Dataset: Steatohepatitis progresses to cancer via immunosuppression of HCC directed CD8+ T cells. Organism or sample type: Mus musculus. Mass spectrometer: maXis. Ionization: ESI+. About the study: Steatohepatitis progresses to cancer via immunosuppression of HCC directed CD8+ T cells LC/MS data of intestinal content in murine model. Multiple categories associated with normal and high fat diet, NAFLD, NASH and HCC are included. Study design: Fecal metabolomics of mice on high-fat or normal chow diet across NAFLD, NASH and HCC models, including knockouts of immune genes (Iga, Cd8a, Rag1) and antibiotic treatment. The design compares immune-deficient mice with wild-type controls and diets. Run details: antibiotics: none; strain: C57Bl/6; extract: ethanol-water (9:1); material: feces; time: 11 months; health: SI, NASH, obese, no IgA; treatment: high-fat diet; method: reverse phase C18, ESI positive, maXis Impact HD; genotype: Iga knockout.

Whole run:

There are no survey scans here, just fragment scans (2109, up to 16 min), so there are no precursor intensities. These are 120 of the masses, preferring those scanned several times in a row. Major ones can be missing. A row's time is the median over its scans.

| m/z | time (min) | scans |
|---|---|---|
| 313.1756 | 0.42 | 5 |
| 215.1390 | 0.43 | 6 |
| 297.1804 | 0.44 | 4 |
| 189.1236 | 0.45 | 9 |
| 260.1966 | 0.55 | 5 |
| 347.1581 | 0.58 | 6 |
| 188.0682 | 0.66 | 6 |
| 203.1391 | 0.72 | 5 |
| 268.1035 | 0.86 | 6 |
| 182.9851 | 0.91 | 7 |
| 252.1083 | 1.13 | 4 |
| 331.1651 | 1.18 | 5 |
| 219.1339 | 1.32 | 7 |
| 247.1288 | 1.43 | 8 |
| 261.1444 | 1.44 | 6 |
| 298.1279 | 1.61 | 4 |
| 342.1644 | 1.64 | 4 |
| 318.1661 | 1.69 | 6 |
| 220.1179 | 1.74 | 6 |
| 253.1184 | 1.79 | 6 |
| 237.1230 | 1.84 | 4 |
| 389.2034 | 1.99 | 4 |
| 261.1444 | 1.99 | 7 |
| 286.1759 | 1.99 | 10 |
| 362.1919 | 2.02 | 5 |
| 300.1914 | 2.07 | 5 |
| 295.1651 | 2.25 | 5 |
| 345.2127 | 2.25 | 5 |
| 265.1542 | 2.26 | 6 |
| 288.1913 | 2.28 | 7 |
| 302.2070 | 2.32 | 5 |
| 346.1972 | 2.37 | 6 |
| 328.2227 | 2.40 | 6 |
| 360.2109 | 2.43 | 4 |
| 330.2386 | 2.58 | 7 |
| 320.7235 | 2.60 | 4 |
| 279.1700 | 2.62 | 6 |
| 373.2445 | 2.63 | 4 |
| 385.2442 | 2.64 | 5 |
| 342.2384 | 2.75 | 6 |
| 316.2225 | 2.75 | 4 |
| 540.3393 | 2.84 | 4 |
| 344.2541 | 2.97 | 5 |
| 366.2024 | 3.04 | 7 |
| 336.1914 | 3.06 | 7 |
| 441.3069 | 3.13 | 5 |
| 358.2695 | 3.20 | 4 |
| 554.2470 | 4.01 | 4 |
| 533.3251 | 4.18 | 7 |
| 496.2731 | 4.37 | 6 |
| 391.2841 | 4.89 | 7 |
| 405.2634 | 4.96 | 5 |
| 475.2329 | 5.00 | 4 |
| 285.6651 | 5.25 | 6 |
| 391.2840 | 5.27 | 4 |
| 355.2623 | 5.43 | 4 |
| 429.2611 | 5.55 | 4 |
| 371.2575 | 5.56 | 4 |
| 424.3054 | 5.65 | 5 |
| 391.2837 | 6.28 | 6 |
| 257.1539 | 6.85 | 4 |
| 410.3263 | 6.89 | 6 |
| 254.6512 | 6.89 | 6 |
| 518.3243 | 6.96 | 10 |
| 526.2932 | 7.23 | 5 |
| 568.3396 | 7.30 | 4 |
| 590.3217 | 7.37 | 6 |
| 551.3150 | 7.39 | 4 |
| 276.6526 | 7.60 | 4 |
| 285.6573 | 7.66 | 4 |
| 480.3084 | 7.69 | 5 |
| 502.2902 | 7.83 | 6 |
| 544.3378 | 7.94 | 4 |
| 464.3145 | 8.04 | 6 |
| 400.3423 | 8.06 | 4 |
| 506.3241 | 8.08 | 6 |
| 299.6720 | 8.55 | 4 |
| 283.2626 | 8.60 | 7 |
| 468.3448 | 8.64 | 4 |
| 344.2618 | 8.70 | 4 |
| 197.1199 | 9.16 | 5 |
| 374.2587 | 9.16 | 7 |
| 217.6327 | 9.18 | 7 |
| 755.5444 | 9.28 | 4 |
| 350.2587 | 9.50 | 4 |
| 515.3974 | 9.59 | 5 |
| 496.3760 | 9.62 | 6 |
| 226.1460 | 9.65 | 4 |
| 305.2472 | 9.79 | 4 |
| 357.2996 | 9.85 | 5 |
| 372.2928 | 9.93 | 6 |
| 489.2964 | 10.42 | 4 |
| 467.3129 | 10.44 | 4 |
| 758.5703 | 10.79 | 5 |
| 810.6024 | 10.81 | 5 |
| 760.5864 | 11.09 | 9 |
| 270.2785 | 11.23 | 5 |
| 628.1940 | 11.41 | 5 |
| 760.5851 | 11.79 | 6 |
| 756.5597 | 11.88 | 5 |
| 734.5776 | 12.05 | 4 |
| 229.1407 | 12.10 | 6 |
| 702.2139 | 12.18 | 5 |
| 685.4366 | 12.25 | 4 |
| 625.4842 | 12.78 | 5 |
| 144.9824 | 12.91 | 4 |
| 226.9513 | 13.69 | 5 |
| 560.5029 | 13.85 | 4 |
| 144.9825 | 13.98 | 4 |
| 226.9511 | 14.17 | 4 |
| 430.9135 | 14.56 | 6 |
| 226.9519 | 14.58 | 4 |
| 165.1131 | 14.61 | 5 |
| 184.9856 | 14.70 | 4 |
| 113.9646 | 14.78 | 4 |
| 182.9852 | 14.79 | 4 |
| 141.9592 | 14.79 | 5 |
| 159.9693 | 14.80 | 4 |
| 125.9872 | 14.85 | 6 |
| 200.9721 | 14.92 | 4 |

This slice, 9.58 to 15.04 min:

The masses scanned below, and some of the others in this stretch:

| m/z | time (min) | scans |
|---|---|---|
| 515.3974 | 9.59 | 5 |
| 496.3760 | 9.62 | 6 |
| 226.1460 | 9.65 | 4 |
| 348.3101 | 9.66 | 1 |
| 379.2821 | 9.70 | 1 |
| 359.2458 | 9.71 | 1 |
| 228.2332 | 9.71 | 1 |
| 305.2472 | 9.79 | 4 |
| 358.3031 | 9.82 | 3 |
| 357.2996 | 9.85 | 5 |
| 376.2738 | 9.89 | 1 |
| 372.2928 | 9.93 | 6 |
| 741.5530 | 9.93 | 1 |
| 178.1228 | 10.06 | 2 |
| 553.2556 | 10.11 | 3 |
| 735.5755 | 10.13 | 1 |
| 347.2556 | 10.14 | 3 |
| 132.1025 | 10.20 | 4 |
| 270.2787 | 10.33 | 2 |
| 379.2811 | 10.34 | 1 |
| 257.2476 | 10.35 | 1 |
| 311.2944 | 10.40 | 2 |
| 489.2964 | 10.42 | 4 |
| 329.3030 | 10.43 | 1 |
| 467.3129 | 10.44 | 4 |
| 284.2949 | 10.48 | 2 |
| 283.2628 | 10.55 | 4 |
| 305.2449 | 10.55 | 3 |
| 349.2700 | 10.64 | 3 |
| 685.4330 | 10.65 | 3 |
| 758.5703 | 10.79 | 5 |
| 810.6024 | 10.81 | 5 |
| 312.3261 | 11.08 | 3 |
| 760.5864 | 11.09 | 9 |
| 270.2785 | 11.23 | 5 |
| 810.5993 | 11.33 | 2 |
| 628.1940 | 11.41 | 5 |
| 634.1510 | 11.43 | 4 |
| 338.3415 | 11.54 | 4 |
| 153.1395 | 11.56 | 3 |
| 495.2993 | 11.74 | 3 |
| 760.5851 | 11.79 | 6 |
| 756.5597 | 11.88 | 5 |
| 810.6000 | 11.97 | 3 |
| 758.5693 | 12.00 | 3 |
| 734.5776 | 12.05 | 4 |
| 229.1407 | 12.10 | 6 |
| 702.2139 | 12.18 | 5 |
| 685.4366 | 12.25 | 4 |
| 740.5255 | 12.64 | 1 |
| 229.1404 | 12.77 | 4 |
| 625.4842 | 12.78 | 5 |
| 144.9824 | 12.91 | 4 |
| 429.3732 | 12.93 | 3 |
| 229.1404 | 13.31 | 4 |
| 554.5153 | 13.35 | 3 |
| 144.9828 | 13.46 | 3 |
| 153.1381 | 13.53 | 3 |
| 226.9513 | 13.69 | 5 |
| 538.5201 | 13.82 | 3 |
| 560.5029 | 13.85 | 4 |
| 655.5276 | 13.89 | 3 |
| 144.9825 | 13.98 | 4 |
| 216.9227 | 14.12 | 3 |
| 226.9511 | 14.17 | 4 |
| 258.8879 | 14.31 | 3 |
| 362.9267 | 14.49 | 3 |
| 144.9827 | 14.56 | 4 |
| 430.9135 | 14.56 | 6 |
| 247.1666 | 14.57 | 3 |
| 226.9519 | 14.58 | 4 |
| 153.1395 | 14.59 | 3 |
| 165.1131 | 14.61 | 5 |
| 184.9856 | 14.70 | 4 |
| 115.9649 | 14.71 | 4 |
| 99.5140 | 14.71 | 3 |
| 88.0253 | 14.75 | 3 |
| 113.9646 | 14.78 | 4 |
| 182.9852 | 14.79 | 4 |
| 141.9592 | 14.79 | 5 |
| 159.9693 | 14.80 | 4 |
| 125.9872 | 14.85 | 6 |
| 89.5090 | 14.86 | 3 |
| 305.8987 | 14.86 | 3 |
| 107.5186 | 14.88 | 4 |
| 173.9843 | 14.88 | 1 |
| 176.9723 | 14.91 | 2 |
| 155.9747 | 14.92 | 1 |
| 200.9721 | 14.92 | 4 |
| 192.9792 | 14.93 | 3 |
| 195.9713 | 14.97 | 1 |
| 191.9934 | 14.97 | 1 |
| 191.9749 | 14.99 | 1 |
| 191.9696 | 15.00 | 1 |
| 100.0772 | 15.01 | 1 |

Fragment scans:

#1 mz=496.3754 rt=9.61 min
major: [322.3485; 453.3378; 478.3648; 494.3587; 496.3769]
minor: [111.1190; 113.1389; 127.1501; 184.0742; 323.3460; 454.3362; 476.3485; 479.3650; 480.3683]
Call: Ion formula probably C25H55NO6P+. This scan alone may not settle the call.

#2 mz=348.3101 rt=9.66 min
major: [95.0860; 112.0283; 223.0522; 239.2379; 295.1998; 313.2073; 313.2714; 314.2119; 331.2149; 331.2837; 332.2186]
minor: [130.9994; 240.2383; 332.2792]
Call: The ion is C19H42NO4+. This scan alone may not settle the call. Some main peaks are unassigned, so the spectrum may be mixed.

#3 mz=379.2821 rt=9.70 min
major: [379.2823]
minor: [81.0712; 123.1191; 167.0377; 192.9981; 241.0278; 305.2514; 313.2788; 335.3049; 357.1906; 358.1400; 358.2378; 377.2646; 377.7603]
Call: Ion formula probably C21H40NaO4+. This scan alone may not settle the call.

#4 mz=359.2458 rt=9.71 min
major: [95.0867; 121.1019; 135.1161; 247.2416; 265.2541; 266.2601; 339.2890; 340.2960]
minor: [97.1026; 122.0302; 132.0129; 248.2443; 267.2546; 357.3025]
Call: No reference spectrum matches. No formula scored well. Small ions: 121.1019 C9H13+, 95.0867 C7H11+.

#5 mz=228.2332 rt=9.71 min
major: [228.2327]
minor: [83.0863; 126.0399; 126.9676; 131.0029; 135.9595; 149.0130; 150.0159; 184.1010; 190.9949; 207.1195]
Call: Ion formula probably C14H30NO+. This scan alone may not settle the call.

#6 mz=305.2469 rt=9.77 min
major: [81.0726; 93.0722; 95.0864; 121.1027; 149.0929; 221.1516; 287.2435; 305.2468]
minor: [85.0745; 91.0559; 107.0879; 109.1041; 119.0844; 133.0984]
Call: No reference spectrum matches. No formula scored well. Small ions: 95.0864 C7H11+.

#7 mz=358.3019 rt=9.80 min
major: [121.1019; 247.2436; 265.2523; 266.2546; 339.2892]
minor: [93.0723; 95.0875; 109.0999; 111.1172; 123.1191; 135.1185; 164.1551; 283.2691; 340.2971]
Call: Ion formula probably C21H41O4+. What was isolated is the M+1 isotope of that ion.

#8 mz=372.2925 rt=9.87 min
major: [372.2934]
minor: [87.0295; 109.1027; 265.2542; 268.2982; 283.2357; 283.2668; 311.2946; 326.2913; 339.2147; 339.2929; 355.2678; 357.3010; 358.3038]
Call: The ion is C21H42NO2S+. This scan alone may not settle the call.

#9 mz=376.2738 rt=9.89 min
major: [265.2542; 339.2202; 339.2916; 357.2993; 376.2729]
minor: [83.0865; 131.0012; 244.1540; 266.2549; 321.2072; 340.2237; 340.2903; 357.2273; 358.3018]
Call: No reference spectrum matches. No formula scored well. Small ions: 83.0865 C6H11+.

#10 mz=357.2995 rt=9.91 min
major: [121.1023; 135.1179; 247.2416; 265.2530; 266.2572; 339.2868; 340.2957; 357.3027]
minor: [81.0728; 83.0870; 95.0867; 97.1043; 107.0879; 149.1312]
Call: The ion is C21H41O4+. This scan alone may not settle the call.

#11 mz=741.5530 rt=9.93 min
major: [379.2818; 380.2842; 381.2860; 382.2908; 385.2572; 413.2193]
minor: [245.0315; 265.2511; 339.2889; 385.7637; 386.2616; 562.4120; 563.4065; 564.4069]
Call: Ion formula probably C41H78N2O7P+. This ion alone may not settle the call.

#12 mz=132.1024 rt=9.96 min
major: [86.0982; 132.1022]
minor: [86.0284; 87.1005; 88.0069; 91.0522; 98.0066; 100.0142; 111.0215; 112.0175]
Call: The ion is C6H14NO2+. This scan alone may not settle the call.

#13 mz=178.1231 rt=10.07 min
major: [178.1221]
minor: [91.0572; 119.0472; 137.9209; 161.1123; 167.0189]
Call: Ion formula probably C11H16NO+.

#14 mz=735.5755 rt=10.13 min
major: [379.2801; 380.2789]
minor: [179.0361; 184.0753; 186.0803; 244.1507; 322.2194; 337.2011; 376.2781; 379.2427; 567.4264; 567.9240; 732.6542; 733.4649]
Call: Ion formula probably C42H80NaO8+. This scan alone may not settle the call.

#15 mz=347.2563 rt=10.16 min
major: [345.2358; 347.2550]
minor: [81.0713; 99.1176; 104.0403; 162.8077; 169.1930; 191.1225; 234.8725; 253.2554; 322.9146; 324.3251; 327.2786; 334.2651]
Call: Ion formula probably C20H36NaO3+. This scan alone may not settle the call.

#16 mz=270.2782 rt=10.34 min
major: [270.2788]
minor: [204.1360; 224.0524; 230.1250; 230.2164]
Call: Ion formula probably C17H36NO+. This scan alone may not settle the call.

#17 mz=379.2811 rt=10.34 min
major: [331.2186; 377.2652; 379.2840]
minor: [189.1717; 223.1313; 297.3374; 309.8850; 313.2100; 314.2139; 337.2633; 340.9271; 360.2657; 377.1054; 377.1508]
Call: Ion formula probably C21H40NaO4+. This scan alone may not settle the call.

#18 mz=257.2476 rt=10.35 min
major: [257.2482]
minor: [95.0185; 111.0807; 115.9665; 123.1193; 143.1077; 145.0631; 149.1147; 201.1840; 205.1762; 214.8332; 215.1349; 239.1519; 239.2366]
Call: The ion is C16H33O2+. This scan alone may not settle the call.

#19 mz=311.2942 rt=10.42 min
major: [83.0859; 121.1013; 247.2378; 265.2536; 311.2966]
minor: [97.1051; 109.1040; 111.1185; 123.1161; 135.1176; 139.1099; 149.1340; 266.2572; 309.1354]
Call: Likely the lipid FA 18:1 ethyl ester (C20H38O2, [M+H]+).

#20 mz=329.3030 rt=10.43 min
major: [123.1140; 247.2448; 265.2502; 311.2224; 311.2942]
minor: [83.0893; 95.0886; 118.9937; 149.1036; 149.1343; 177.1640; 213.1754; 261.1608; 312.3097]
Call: The ion is C20H41O3+. This scan alone may not settle the call. Some main peaks are unassigned, so the spectrum may be mixed.

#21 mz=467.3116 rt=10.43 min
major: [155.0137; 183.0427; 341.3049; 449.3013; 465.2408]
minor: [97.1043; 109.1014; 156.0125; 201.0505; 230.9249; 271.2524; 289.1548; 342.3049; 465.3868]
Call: Likely formula C23H47O7P ([M+H]+, ion C23H48O7P+). This scan alone may not settle the call.
Peaks:
- 341.3049 C21H41O3+
- 183.0427 C5H12O5P+
- 109.1014 C8H13+
Ranked candidates for C23H47O7P [M+H]+:
- CCCCCCCCCCCCCCCCCC(=O)OCC(O)COP(=O)(O)OCC (in silico), p=11%
- CCCCCCCCCCCCCCCCCC(=O)OCC(O)COP(=O)(OC)OC (in silico), p=4%
- something else, p=85%

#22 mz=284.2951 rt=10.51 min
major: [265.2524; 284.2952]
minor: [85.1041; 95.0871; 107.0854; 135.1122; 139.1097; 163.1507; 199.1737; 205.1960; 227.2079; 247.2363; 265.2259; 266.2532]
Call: Ion formula probably C18H38NO+.

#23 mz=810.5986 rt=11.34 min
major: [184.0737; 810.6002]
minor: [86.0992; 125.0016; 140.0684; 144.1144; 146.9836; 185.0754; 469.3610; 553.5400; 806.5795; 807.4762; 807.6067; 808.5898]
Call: Likely formula C46H84NO8P ([M+H]+, ion C46H85NO8P+). This scan alone may not settle the call.
Peaks:
- 810.6002 precursor
- 184.0737 C5H15NO4P+

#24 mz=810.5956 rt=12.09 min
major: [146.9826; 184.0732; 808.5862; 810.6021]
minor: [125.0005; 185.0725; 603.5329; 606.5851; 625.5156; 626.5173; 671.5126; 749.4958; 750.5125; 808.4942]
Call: Likely formula C46H84NO8P ([M+H]+, ion C46H85NO8P+).

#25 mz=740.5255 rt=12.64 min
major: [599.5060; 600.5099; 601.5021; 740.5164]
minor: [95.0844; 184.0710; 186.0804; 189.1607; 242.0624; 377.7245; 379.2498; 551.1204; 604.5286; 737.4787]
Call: The ion is C41H75NO8P+. This scan alone may not settle the call.
Peaks:
- 599.5060 C39H67O4+
- 379.2498 C22H35O5+

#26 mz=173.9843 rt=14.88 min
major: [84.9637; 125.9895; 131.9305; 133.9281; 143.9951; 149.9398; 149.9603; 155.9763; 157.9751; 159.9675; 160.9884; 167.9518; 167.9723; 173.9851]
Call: Likely inorganic or metal-containing ion. This scan alone may not settle the call.

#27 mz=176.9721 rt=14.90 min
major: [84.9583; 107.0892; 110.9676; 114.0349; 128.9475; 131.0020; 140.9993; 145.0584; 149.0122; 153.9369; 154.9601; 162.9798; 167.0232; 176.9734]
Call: Ion formula probably CH7O6P2+. This scan alone may not settle the call. Some main peaks are unassigned, so the spectrum may be mixed.

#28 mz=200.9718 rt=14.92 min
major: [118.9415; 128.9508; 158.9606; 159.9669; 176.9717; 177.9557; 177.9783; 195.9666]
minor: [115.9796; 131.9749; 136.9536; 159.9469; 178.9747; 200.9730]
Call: Likely inorganic or metal-containing ion.

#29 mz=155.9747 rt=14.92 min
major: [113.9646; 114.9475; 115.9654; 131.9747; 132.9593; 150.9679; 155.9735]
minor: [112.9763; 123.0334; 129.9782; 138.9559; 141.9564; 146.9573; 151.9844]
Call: Likely inorganic or metal-containing ion.

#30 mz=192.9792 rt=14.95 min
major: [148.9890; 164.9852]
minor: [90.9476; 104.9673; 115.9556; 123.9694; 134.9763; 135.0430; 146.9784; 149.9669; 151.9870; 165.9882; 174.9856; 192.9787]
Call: Likely inorganic or metal-containing ion.

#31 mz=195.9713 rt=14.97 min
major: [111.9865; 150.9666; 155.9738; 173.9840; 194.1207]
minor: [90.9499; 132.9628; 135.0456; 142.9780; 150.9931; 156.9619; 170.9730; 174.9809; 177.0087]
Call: Likely inorganic or metal-containing ion.

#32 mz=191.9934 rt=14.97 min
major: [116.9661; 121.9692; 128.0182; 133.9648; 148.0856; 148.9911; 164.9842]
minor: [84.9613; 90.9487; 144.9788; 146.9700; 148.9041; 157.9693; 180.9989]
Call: Likely inorganic or metal-containing ion.

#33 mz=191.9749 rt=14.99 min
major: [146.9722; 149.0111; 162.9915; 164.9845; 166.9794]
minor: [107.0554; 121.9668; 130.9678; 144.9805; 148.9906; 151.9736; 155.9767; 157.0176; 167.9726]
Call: Likely inorganic or metal-containing ion.

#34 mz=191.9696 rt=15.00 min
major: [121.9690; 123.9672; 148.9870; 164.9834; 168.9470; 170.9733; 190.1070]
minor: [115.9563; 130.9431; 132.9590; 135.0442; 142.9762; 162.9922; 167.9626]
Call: Likely inorganic or metal-containing ion.

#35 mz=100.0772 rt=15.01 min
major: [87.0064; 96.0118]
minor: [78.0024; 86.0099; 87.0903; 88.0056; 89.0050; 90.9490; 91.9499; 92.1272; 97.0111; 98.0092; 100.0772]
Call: Ion formula probably C5H10NO+. Some main peaks are unassigned, so the spectrum may be mixed.

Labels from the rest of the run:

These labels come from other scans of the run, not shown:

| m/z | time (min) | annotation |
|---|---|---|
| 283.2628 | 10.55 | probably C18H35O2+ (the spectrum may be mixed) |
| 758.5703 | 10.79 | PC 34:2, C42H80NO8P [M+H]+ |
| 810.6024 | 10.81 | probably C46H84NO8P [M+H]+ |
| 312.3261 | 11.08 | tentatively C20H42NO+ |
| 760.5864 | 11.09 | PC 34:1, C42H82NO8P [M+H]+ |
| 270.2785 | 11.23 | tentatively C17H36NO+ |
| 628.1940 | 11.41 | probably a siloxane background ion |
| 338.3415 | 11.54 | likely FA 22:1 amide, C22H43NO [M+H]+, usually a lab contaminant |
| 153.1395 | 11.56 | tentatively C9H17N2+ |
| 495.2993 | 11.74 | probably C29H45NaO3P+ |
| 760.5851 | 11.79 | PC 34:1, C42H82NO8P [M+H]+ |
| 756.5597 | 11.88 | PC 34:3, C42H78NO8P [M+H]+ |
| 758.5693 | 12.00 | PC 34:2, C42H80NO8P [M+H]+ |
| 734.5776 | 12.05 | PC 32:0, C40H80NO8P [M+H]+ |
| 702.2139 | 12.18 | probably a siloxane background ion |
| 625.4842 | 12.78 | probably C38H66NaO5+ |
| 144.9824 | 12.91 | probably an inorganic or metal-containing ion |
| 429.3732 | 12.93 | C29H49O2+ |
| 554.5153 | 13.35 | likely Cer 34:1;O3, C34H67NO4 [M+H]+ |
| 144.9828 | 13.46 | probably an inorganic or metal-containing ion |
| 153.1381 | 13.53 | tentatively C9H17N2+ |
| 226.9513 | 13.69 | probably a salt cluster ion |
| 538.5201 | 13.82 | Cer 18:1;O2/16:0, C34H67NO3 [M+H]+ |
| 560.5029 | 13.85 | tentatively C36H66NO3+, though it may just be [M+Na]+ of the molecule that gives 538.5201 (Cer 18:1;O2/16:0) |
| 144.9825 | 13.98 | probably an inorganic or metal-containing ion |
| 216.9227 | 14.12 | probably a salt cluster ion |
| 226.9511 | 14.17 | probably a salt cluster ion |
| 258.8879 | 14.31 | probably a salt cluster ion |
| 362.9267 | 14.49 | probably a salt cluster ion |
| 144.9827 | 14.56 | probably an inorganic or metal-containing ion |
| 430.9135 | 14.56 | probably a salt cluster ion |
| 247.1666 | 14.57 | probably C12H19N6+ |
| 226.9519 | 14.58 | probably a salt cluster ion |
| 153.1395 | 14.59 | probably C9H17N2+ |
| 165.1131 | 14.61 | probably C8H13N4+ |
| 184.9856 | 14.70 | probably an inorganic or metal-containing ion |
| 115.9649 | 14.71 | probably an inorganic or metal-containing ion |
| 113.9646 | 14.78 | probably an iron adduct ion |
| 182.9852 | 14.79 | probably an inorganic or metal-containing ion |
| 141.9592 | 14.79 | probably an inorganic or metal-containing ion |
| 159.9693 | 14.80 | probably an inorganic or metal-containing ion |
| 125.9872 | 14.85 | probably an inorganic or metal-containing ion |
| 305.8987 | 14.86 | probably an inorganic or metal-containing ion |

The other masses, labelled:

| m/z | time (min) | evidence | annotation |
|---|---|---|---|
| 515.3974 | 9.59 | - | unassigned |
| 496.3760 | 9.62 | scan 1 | tentatively C25H55NO6P+ |
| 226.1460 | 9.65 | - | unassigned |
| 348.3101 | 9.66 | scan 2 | probably C19H42NO4+ (the spectrum may be mixed) |
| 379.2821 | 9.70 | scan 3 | tentatively C21H40NaO4+ |
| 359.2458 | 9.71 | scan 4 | unassigned |
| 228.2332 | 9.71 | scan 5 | tentatively C14H30NO+ |
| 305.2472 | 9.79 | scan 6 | unassigned |
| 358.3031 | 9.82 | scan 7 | perhaps an isotope peak of C21H41O4+ |
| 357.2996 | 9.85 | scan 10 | probably C21H41O4+ |
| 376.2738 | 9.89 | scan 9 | unassigned |
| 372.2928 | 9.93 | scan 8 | probably C21H42NO2S+ |
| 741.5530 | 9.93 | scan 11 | tentatively C41H78N2O7P+ |
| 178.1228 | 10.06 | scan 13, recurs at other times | tentatively C11H16NO+ (perhaps background, or a peak's tail) |
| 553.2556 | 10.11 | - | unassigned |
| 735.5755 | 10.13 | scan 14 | tentatively C42H80NaO8+ |
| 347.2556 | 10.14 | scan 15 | tentatively C20H36NaO3+ |
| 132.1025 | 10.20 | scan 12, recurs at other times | probably C6H14NO2+ (perhaps background, or a peak's tail) |
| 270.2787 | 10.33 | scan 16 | tentatively C17H36NO+ |
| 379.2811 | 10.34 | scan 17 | tentatively C21H40NaO4+ |
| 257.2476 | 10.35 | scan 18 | probably C16H33O2+ |
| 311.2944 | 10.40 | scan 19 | likely FA 18:1 ethyl ester, C20H38O2 [M+H]+ |
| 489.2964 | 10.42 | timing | probably [M+Na]+ of the molecule that gives 467.3129 (C23H47O7P) |
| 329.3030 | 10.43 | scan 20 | probably C20H41O3+ (the spectrum may be mixed) |
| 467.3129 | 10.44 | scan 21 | probably C23H47O7P [M+H]+ |
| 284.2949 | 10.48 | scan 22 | tentatively C18H38NO+ |
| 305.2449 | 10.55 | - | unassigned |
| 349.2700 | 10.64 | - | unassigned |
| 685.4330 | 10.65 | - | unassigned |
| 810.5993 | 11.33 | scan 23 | probably C46H84NO8P [M+H]+ |
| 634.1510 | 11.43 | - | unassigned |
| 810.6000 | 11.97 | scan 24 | probably C46H84NO8P [M+H]+ |
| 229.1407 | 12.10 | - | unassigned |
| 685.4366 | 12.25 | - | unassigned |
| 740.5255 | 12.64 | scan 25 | probably C41H75NO8P+ |
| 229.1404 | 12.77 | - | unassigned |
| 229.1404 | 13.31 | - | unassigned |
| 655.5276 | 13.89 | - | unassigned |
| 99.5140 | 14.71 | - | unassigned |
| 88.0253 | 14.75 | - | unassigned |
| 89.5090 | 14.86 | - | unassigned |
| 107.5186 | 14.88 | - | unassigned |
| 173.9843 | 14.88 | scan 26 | probably an inorganic or metal-containing ion |
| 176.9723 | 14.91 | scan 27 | tentatively CH7O6P2+ (the spectrum may be mixed) |
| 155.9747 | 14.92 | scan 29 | probably an inorganic or metal-containing ion |
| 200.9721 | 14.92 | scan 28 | probably an inorganic or metal-containing ion |
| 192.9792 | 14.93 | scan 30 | probably an inorganic or metal-containing ion |
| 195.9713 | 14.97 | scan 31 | probably an inorganic or metal-containing ion |
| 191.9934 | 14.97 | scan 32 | probably an inorganic or metal-containing ion |
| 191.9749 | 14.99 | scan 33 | probably an inorganic or metal-containing ion |
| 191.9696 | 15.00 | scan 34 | probably an inorganic or metal-containing ion |
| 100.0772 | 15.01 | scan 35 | tentatively C5H10NO+ (the spectrum may be mixed) |

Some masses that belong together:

- At 10.44 min, 2 masses probably come from one molecule, C23H47O7P: 467.3129 [M+H]+ and 489.2964 [M+Na]+.